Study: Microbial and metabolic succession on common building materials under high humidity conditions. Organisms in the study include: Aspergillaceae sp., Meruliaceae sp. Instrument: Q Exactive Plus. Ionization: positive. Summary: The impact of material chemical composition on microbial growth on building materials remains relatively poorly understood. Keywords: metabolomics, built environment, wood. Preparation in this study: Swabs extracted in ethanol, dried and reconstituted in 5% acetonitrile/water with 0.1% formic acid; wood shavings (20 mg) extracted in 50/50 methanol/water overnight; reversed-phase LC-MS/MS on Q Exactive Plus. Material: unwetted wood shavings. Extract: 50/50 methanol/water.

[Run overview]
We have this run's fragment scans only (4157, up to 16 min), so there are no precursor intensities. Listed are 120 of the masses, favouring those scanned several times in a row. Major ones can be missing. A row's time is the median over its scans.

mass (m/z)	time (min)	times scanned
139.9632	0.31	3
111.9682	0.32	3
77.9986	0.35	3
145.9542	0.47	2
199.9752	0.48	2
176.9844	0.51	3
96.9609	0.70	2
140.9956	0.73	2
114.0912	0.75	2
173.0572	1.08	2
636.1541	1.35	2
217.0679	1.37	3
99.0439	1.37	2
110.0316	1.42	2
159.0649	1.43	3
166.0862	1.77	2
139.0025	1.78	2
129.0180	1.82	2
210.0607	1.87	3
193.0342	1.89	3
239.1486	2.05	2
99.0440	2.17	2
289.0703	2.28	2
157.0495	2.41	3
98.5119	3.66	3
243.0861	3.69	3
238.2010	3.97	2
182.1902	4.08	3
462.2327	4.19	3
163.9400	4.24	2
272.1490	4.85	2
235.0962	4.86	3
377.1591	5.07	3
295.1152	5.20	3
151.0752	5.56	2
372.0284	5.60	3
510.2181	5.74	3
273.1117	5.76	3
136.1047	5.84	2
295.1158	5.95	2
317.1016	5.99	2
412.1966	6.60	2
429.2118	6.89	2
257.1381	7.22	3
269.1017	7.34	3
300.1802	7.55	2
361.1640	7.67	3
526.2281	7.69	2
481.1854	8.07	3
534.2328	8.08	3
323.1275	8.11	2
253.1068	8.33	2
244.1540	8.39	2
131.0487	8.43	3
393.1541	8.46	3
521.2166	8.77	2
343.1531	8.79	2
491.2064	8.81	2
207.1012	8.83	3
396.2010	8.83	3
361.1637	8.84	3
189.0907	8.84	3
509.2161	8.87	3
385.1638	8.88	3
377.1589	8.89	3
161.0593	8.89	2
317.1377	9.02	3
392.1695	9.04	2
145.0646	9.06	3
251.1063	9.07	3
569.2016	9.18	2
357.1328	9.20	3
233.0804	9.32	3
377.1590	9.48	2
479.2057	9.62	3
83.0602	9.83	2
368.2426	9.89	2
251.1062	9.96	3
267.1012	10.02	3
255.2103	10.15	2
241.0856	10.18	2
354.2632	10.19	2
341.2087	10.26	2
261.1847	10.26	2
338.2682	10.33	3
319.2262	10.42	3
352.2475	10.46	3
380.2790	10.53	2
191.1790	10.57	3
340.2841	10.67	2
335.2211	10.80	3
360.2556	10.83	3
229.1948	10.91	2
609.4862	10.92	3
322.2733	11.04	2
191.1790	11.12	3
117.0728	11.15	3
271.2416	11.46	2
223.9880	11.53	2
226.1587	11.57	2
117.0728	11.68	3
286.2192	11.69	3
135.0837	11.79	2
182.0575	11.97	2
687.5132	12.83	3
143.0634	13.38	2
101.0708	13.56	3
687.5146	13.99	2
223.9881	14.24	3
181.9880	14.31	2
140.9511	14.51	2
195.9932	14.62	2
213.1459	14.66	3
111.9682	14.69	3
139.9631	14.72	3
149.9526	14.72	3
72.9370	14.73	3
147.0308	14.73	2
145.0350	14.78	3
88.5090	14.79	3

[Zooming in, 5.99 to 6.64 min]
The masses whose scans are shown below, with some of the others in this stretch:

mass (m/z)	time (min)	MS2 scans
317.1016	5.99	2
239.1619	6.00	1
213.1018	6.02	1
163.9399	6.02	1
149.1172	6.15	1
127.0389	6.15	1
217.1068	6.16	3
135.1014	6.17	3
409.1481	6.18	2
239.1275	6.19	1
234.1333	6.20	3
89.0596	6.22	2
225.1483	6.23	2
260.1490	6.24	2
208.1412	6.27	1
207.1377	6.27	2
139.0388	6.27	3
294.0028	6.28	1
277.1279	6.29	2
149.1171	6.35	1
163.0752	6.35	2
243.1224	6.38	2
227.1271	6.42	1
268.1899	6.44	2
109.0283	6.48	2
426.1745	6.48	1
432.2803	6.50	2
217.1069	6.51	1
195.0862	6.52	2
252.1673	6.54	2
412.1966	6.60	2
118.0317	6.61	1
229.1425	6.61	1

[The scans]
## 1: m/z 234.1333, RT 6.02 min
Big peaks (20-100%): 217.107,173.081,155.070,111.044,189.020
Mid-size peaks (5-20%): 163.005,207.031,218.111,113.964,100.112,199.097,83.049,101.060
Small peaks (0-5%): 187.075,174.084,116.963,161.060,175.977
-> Ion formula C10H20NO5+; adduct and structure open. Confidence 1.00.
Peak formulas, by exact mass: 83.049 = C5H7O+ | 101.060 = C5H9O2+ | 111.044 = C6H7O2+ | 155.070 = C8H11O3+ | 173.081 = C8H13O4+ (loss of C2H7NO) | 199.097 = C10H15O4+ (loss of H2O + NH3) | 217.107 = C10H17O5+ (loss of NH3)

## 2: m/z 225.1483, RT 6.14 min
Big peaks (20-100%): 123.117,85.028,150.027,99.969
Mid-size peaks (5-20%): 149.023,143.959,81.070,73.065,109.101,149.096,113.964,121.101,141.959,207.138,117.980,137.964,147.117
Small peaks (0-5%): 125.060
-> Ion formula C13H21O3+; adduct and structure open. Confidence 0.99.
Structure candidates for C13H20O3 [M+H]+, most likely first: CC(=O)CC(=O)C1=C(C)CC(O)CC1(C)C: 18% | none of these: 82%
Peak formulas, by exact mass: 73.065 = C4H9O+ | 81.070 = C6H9+ | 85.028 = C4H5O2+ | 109.101 = C8H13+ | 121.101 = C9H13+ | 123.117 = C9H15+ | 125.060 = C7H9O2+ | 147.117 = C11H15+ (loss of C2H6O3) | 149.096 = C10H13O+ (loss of C3H8O2) | 207.138 = C13H19O2+ (loss of H2O)

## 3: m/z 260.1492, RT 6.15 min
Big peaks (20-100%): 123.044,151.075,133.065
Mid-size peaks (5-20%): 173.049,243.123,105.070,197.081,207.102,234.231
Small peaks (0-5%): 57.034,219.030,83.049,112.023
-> C12H22NO5+; most likely C12H18O5 as [M+NH4]+. No structure assigned. Confidence 0.99.
Structure candidates for C12H18O5 [M+NH4]+, most likely first: OCCCc1ccc(OC(CO)CO)c(O)c1 (in silico): 10% | none of these: 90%
Peak formulas, by exact mass: 57.034 = C3H5O+ | 83.049 = C5H7O+ | 105.070 = C8H9+ | 123.044 = C7H7O2+ | 133.065 = C9H9O+ | 151.075 = C9H11O2+ | 197.081 = C10H13O4+ | 207.102 = C12H15O3+ (loss of 2 H2O + NH3) | 243.123 = C12H19O5+ (loss of NH3)

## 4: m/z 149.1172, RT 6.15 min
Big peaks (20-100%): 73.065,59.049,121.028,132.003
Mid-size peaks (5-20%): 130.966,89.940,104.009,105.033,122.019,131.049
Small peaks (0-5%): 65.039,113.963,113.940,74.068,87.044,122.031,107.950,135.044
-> C7H17O3+; most likely C7H16O3 as [M+H]+. No structure assigned. Confidence 0.98. Likely class: Organooxygen compounds.
Peak formulas, by exact mass: 59.049 = C3H7O+ (loss of C4H10O2) | 65.039 = C5H5+ | 73.065 = C4H9O+ (loss of C3H8O2)

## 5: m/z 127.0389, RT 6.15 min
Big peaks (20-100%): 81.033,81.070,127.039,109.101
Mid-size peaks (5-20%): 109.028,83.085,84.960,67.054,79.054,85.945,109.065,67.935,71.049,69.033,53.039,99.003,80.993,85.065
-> Ion formula C6H7O3+; adduct and structure open.

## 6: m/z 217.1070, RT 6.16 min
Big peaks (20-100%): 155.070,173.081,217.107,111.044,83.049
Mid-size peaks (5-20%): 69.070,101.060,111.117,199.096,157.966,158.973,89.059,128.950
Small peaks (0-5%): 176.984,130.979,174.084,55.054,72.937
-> Ion formula C10H17O5+; adduct and structure open. Confidence 0.99.
Peak formulas, by exact mass: 55.054 = C4H7+ | 69.070 = C5H9+ | 83.049 = C5H7O+ | 89.059 = C4H9O2+ | 101.060 = C5H9O2+ | 111.044 = C6H7O2+ | 111.117 = C8H15+ | 155.070 = C8H11O3+ (loss of C2H6O2) | 173.081 = C8H13O4+ (loss of C2H4O) | 199.096 = C10H15O4+ (loss of H2O) | 217.107 = C10H17O5+ precursor

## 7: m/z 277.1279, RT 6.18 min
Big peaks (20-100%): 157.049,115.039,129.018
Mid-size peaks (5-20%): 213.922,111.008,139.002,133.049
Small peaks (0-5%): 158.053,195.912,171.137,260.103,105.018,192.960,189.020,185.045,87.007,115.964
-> C12H20O7, seen as [M+H]+. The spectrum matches Triethyl citrate, CCOC(=O)CC(O)(CC(=O)OCC)C(=O)OCC (MSI level 2).
Peak formulas, by exact mass: 87.007 = C3H3O3+ | 105.018 = C3H5O4+ | 111.008 = C5H3O3+ | 115.039 = C5H7O3+ | 129.018 = C5H5O4+ | 133.049 = C5H9O4+ | 157.049 = C7H9O4+

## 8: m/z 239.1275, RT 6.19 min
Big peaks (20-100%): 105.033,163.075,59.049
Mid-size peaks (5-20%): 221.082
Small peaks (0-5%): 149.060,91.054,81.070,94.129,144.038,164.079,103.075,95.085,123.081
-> C13H19O4+; most likely C13H18O4 as [M+H]+. No structure assigned. Confidence 0.98.
Structure candidates for C13H18O4 [M+H]+, most likely first: 2-[2-(2-methoxyethoxy)ethoxy]-1-phenylethanone, COCCOCCOCC(=O)c1ccccc1: 14% | 1-(2-hydroxypropoxy)propan-2-yl benzoate, CC(O)COCC(C)OC(=O)c1ccccc1: 9% | none of these: 77%
Peak formulas, by exact mass: 59.049 = C3H7O+ | 91.054 = C7H7+ | 105.033 = C7H5O+ | 149.060 = C9H9O2+ (loss of C4H10O2) | 163.075 = C10H11O2+ (loss of C3H8O2)

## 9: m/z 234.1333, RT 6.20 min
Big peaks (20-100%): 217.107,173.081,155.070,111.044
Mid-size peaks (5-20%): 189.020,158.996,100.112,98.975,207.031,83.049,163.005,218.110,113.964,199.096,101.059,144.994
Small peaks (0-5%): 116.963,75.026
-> Ion formula C10H20NO5+; adduct and structure open. Confidence 1.00.
Peak formulas, by exact mass: 83.049 = C5H7O+ | 101.059 = C5H9O2+ | 111.044 = C6H7O2+ | 155.070 = C8H11O3+ | 173.081 = C8H13O4+ (loss of C2H7NO) | 199.096 = C10H15O4+ (loss of H2O + NH3) | 217.107 = C10H17O5+ (loss of NH3)

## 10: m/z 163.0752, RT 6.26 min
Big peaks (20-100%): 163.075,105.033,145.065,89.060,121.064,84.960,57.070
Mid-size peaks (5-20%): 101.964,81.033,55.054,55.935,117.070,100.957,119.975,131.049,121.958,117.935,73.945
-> Ion formula C10H11O2+; adduct and structure open. Possibly formed in the source. Confidence 1.00.
Peak formulas, by exact mass: 55.054 = C4H7+ | 81.033 = C5H5O+ (loss of C5H6O) | 105.033 = C7H5O+ (loss of C3H6O) | 117.070 = C9H9+ (loss of CH2O2) | 121.064 = C8H9O+ (loss of C2H2O) | 131.049 = C9H7O+ (loss of CH4O) | 145.065 = C10H9O+ (loss of H2O) | 163.075 = C10H11O2+ precursor

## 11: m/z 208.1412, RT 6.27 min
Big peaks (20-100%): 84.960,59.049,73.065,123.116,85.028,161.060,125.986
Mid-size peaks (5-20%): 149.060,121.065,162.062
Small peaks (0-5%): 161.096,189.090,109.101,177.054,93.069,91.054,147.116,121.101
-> By mass alone: 73.065 C4H9O+, 59.049 C3H7O+. No confident formula. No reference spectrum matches.

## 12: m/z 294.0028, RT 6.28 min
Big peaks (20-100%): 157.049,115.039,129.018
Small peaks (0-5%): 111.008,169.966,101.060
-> By mass alone: 157.049 C7H9O4+, 129.018 C5H5O4+, 115.039 C5H7O3+. Ranked ion formulas (unconfirmed): C7H10N3O6P2+ 0.08. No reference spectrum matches.

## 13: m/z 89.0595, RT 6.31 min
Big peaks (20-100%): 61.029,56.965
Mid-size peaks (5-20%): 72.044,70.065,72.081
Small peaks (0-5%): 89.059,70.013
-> Ion formula C4H9O2+; adduct and structure open. Possibly formed in the source. Confidence 0.98.
Peak formulas, by exact mass: 61.029 = C2H5O2+ (loss of C2H4) | 89.059 = C4H9O2+ precursor

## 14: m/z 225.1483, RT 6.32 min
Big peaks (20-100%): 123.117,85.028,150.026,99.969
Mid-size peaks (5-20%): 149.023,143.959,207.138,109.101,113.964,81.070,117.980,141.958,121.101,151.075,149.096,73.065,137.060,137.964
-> C13H21O3+; most likely C13H20O3 as [M+H]+. No structure assigned. Confidence 0.75.
Structure candidates for C13H20O3 [M+H]+, most likely first: CC(=O)CC(=O)C1=C(C)CC(O)CC1(C)C: 14% | none of these: 86%
Peak formulas, by exact mass: 73.065 = C4H9O+ | 81.070 = C6H9+ | 85.028 = C4H5O2+ | 109.101 = C8H13+ | 121.101 = C9H13+ | 123.117 = C9H15+ | 137.060 = C8H9O2+ (loss of C5H12O) | 149.096 = C10H13O+ (loss of C3H8O2) | 151.075 = C9H11O2+ (loss of C4H10O) | 207.138 = C13H19O2+ (loss of H2O)

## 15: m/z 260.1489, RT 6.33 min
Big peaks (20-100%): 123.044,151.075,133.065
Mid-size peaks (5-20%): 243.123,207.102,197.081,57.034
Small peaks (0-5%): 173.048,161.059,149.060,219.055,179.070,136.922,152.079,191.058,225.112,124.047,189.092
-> C12H22NO5+; most likely C12H18O5 as [M+NH4]+. No structure assigned. Confidence 0.98.
Structure candidates for C12H18O5 [M+NH4]+, most likely first: OCCCc1ccc(OC(CO)CO)c(O)c1 (in silico): 10% | none of these: 90%
Peak formulas, by exact mass: 57.034 = C3H5O+ | 123.044 = C7H7O2+ | 133.065 = C9H9O+ | 151.075 = C9H11O2+ | 197.081 = C10H13O4+ | 207.102 = C12H15O3+ (loss of 2 H2O + NH3) | 243.123 = C12H19O5+ (loss of NH3)

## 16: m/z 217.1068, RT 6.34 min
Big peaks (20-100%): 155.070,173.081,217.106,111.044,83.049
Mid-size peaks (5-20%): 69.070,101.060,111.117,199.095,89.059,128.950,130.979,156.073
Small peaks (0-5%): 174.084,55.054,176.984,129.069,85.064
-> Ion formula C10H17O5+; adduct and structure open. Confidence 0.99.
Peak formulas, by exact mass: 55.054 = C4H7+ | 69.070 = C5H9+ | 83.049 = C5H7O+ | 85.064 = C5H9O+ | 89.059 = C4H9O2+ | 101.060 = C5H9O2+ | 111.044 = C6H7O2+ | 111.117 = C8H15+ | 155.070 = C8H11O3+ (loss of C2H6O2) | 173.081 = C8H13O4+ (loss of C2H4O) | 199.095 = C10H15O4+ (loss of H2O) | 217.106 = C10H17O5+ precursor

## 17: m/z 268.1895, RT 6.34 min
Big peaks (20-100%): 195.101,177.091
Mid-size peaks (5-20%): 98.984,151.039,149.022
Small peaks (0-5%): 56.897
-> Ion formula C15H26NO3+; adduct and structure open. Confidence 0.99.
Peak formulas, by exact mass: 195.101 = C11H15O3+ (loss of C4H11N)

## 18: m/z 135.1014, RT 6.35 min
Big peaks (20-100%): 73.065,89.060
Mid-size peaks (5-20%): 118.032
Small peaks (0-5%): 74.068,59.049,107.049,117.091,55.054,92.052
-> Ion formula C6H15O3+; adduct and structure open. Confidence 1.00. Likely class: Organooxygen compounds.
Peak formulas, by exact mass: 73.065 = C4H9O+ (loss of C2H6O2) | 89.060 = C4H9O2+ (loss of C2H6O)

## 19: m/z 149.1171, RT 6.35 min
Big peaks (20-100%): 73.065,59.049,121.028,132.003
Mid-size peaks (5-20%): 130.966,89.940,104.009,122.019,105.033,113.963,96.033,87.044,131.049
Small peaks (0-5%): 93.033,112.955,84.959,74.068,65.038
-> C7H17O3+; most likely C7H16O3 as [M+H]+. No structure assigned. Confidence 0.98.
Peak formulas, by exact mass: 59.049 = C3H7O+ (loss of C4H10O2) | 73.065 = C4H9O+ (loss of C3H8O2) | 87.044 = C4H7O2+

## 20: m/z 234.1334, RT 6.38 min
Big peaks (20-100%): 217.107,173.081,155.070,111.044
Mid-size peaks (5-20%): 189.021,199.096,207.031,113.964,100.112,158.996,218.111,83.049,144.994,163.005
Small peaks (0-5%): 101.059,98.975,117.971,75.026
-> Ion formula C10H20NO5+; adduct and structure open. Confidence 1.00.
Peak formulas, by exact mass: 83.049 = C5H7O+ | 101.059 = C5H9O2+ | 111.044 = C6H7O2+ | 155.070 = C8H11O3+ | 173.081 = C8H13O4+ (loss of C2H7NO) | 199.096 = C10H15O4+ (loss of H2O + NH3) | 217.107 = C10H17O5+ (loss of NH3)

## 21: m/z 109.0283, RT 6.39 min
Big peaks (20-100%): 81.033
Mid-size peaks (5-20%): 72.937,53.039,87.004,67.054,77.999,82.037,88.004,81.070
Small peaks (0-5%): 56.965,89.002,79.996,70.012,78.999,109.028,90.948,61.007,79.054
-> Ion formula C6H5O2+; adduct and structure open. Possibly formed in the source. Confidence 0.98.
Peak formulas, by exact mass: 53.039 = C4H5+ (loss of C2O2) | 81.033 = C5H5O+ (loss of CO) | 109.028 = C6H5O2+ precursor

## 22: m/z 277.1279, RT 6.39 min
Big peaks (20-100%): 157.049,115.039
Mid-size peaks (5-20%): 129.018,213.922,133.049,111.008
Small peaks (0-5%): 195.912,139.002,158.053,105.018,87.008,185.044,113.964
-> Level 2: Triethyl citrate | C12H20O7 | [M+H]+ | CCOC(=O)CC(O)(CC(=O)OCC)C(=O)OCC. Belongs to Organic acids and derivatives / Carboxylic acids and derivatives.
Peak formulas, by exact mass: 87.008 = C3H3O3+ | 105.018 = C3H5O4+ | 111.008 = C5H3O3+ | 115.039 = C5H7O3+ | 129.018 = C5H5O4+ | 133.049 = C5H9O4+ | 157.049 = C7H9O4+

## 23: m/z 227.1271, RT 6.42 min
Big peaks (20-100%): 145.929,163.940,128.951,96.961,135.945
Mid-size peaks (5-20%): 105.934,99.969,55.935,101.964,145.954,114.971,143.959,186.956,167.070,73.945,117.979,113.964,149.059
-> Tentative composition C12H19O4+. The call may need more than this one scan. Some main peaks are unassigned, so the spectrum may be mixed.

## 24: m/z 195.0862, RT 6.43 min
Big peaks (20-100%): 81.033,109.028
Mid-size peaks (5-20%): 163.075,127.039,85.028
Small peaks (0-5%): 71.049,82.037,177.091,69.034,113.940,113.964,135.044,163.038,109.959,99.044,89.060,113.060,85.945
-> Level 3: C7H14O6 | [M+H]+ | Quebrachitol or isomer | O(C)C1C(O)C(O)C(O)C(O)C1O.
Peak formulas, by exact mass: 69.034 = C4H5O+ | 71.049 = C4H7O+ | 81.033 = C5H5O+ | 85.028 = C4H5O2+ | 99.044 = C5H7O2+ | 109.028 = C6H5O2+ | 113.060 = C6H9O2+ | 127.039 = C6H7O3+

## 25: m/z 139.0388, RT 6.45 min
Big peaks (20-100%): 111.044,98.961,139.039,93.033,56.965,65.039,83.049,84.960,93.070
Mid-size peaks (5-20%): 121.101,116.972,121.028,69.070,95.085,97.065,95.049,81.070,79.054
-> Ion formula C7H7O3+; adduct and structure open. Confidence 1.00.
Peak formulas, by exact mass: 65.039 = C5H5+ (loss of C2H2O3) | 83.049 = C5H7O+ (loss of C2O2) | 93.033 = C6H5O+ (loss of CH2O2) | 95.049 = C6H7O+ (loss of CO2) | 111.044 = C6H7O2+ (loss of CO) | 121.028 = C7H5O2+ (loss of H2O) | 139.039 = C7H7O3+ precursor

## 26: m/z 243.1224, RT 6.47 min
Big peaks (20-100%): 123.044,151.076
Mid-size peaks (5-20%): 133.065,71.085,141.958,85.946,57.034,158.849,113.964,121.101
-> C12H19O5+; most likely C12H18O5 as [M+H]+. No structure assigned. Confidence 0.96.
Peak formulas, by exact mass: 57.034 = C3H5O+ | 71.085 = C5H11+ | 121.101 = C9H13+ | 123.044 = C7H7O2+ | 133.065 = C9H9O+ | 151.076 = C9H11O2+ (loss of C3H8O3)

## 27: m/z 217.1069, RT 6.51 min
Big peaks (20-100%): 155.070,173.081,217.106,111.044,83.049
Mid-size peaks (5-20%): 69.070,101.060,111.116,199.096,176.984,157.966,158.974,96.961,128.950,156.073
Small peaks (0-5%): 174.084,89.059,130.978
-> Ion formula C10H17O5+; adduct and structure open. Confidence 0.99.
Peak formulas, by exact mass: 69.070 = C5H9+ | 83.049 = C5H7O+ | 89.059 = C4H9O2+ | 101.060 = C5H9O2+ | 111.044 = C6H7O2+ | 111.116 = C8H15+ | 155.070 = C8H11O3+ (loss of C2H6O2) | 173.081 = C8H13O4+ (loss of C2H4O) | 199.096 = C10H15O4+ (loss of H2O) | 217.106 = C10H17O5+ precursor

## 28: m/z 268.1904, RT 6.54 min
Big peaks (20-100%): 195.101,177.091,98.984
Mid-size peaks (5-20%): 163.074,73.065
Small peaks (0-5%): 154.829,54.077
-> Ion formula C15H26NO3+; adduct and structure open. Confidence 0.99.
Peak formulas, by exact mass: 73.065 = C4H9O+ | 195.101 = C11H15O3+ (loss of C4H11N)

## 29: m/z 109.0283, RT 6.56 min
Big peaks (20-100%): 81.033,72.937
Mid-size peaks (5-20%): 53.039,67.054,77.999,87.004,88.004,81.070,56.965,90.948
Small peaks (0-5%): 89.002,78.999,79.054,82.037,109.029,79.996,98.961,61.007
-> Ion formula C6H5O2+; adduct and structure open. Possibly formed in the source. Confidence 1.00.
Peak formulas, by exact mass: 53.039 = C4H5+ (loss of C2O2) | 81.033 = C5H5O+ (loss of CO) | 109.029 = C6H5O2+ precursor

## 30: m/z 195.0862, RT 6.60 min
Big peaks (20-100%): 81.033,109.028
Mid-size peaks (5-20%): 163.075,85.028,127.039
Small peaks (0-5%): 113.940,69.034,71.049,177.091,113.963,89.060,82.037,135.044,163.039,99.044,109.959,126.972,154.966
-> C7H14O6, [M+H]+: Quebrachitol or an isomer (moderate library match). C1(OC)C(O)C(O)C(O)C(O)C1O.
Peak formulas, by exact mass: 69.034 = C4H5O+ | 71.049 = C4H7O+ | 81.033 = C5H5O+ | 85.028 = C4H5O2+ | 99.044 = C5H7O2+ | 109.028 = C6H5O2+ | 127.039 = C6H7O3+

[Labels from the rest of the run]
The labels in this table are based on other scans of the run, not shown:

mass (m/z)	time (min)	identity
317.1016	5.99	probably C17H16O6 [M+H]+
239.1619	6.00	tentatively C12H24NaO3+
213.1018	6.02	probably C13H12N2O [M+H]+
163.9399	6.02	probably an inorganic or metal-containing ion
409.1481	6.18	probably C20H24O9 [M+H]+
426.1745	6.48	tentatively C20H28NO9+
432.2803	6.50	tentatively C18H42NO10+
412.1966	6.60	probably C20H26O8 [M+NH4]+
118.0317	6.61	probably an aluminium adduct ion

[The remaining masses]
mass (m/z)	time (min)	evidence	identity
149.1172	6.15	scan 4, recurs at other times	probably C7H16O3 [M+H]+ (perhaps background, or a peak's tail)
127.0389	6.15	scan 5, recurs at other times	probably C6H7O3+ (perhaps background, or a peak's tail)
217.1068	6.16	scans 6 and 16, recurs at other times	C10H17O5+ (perhaps background, or a peak's tail)
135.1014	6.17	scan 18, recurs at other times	C6H15O3+ (perhaps background, or a peak's tail)
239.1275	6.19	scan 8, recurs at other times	probably C13H18O4 [M+H]+ (perhaps background, or a peak's tail)
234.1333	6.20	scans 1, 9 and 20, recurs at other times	C10H20NO5+ (perhaps background, or a peak's tail)
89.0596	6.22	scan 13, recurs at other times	C4H9O2+ (perhaps background, or a peak's tail)
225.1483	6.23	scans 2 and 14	probably C13H20O3 [M+H]+
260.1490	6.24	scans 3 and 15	probably C12H18O5 [M+NH4]+
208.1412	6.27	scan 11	not assigned
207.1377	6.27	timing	probably [M+H-H2O]+ of the molecule that gives 225.1483 (C13H20O3)
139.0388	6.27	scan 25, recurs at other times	C7H7O3+ (perhaps background, or a peak's tail)
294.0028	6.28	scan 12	not assigned
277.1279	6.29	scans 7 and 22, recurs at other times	putatively Triethyl citrate, C12H20O7 [M+H]+, usually a lab contaminant (perhaps background, or a peak's tail)
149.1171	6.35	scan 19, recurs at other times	probably C7H16O3 [M+H]+ (perhaps background, or a peak's tail)
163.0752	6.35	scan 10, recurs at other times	C10H11O2+ (perhaps background, or a peak's tail)
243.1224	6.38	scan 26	probably C12H18O5 [M+H]+
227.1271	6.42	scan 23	tentatively C12H19O4+ (the spectrum may be mixed)
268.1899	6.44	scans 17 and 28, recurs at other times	C15H26NO3+ (perhaps background, or a peak's tail)
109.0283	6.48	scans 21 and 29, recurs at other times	C6H5O2+ (perhaps background, or a peak's tail)
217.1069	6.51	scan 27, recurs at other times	C10H17O5+ (perhaps background, or a peak's tail)
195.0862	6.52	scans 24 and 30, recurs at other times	tentatively Quebrachitol or an isomer, C7H14O6 [M+H]+ (perhaps background, or a peak's tail)
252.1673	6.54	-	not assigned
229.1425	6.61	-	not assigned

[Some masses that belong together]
- At 6.23 min, 2 masses probably come from one molecule, C13H20O3: 225.1483 [M+H]+ and 207.1377 [M+H-H2O]+.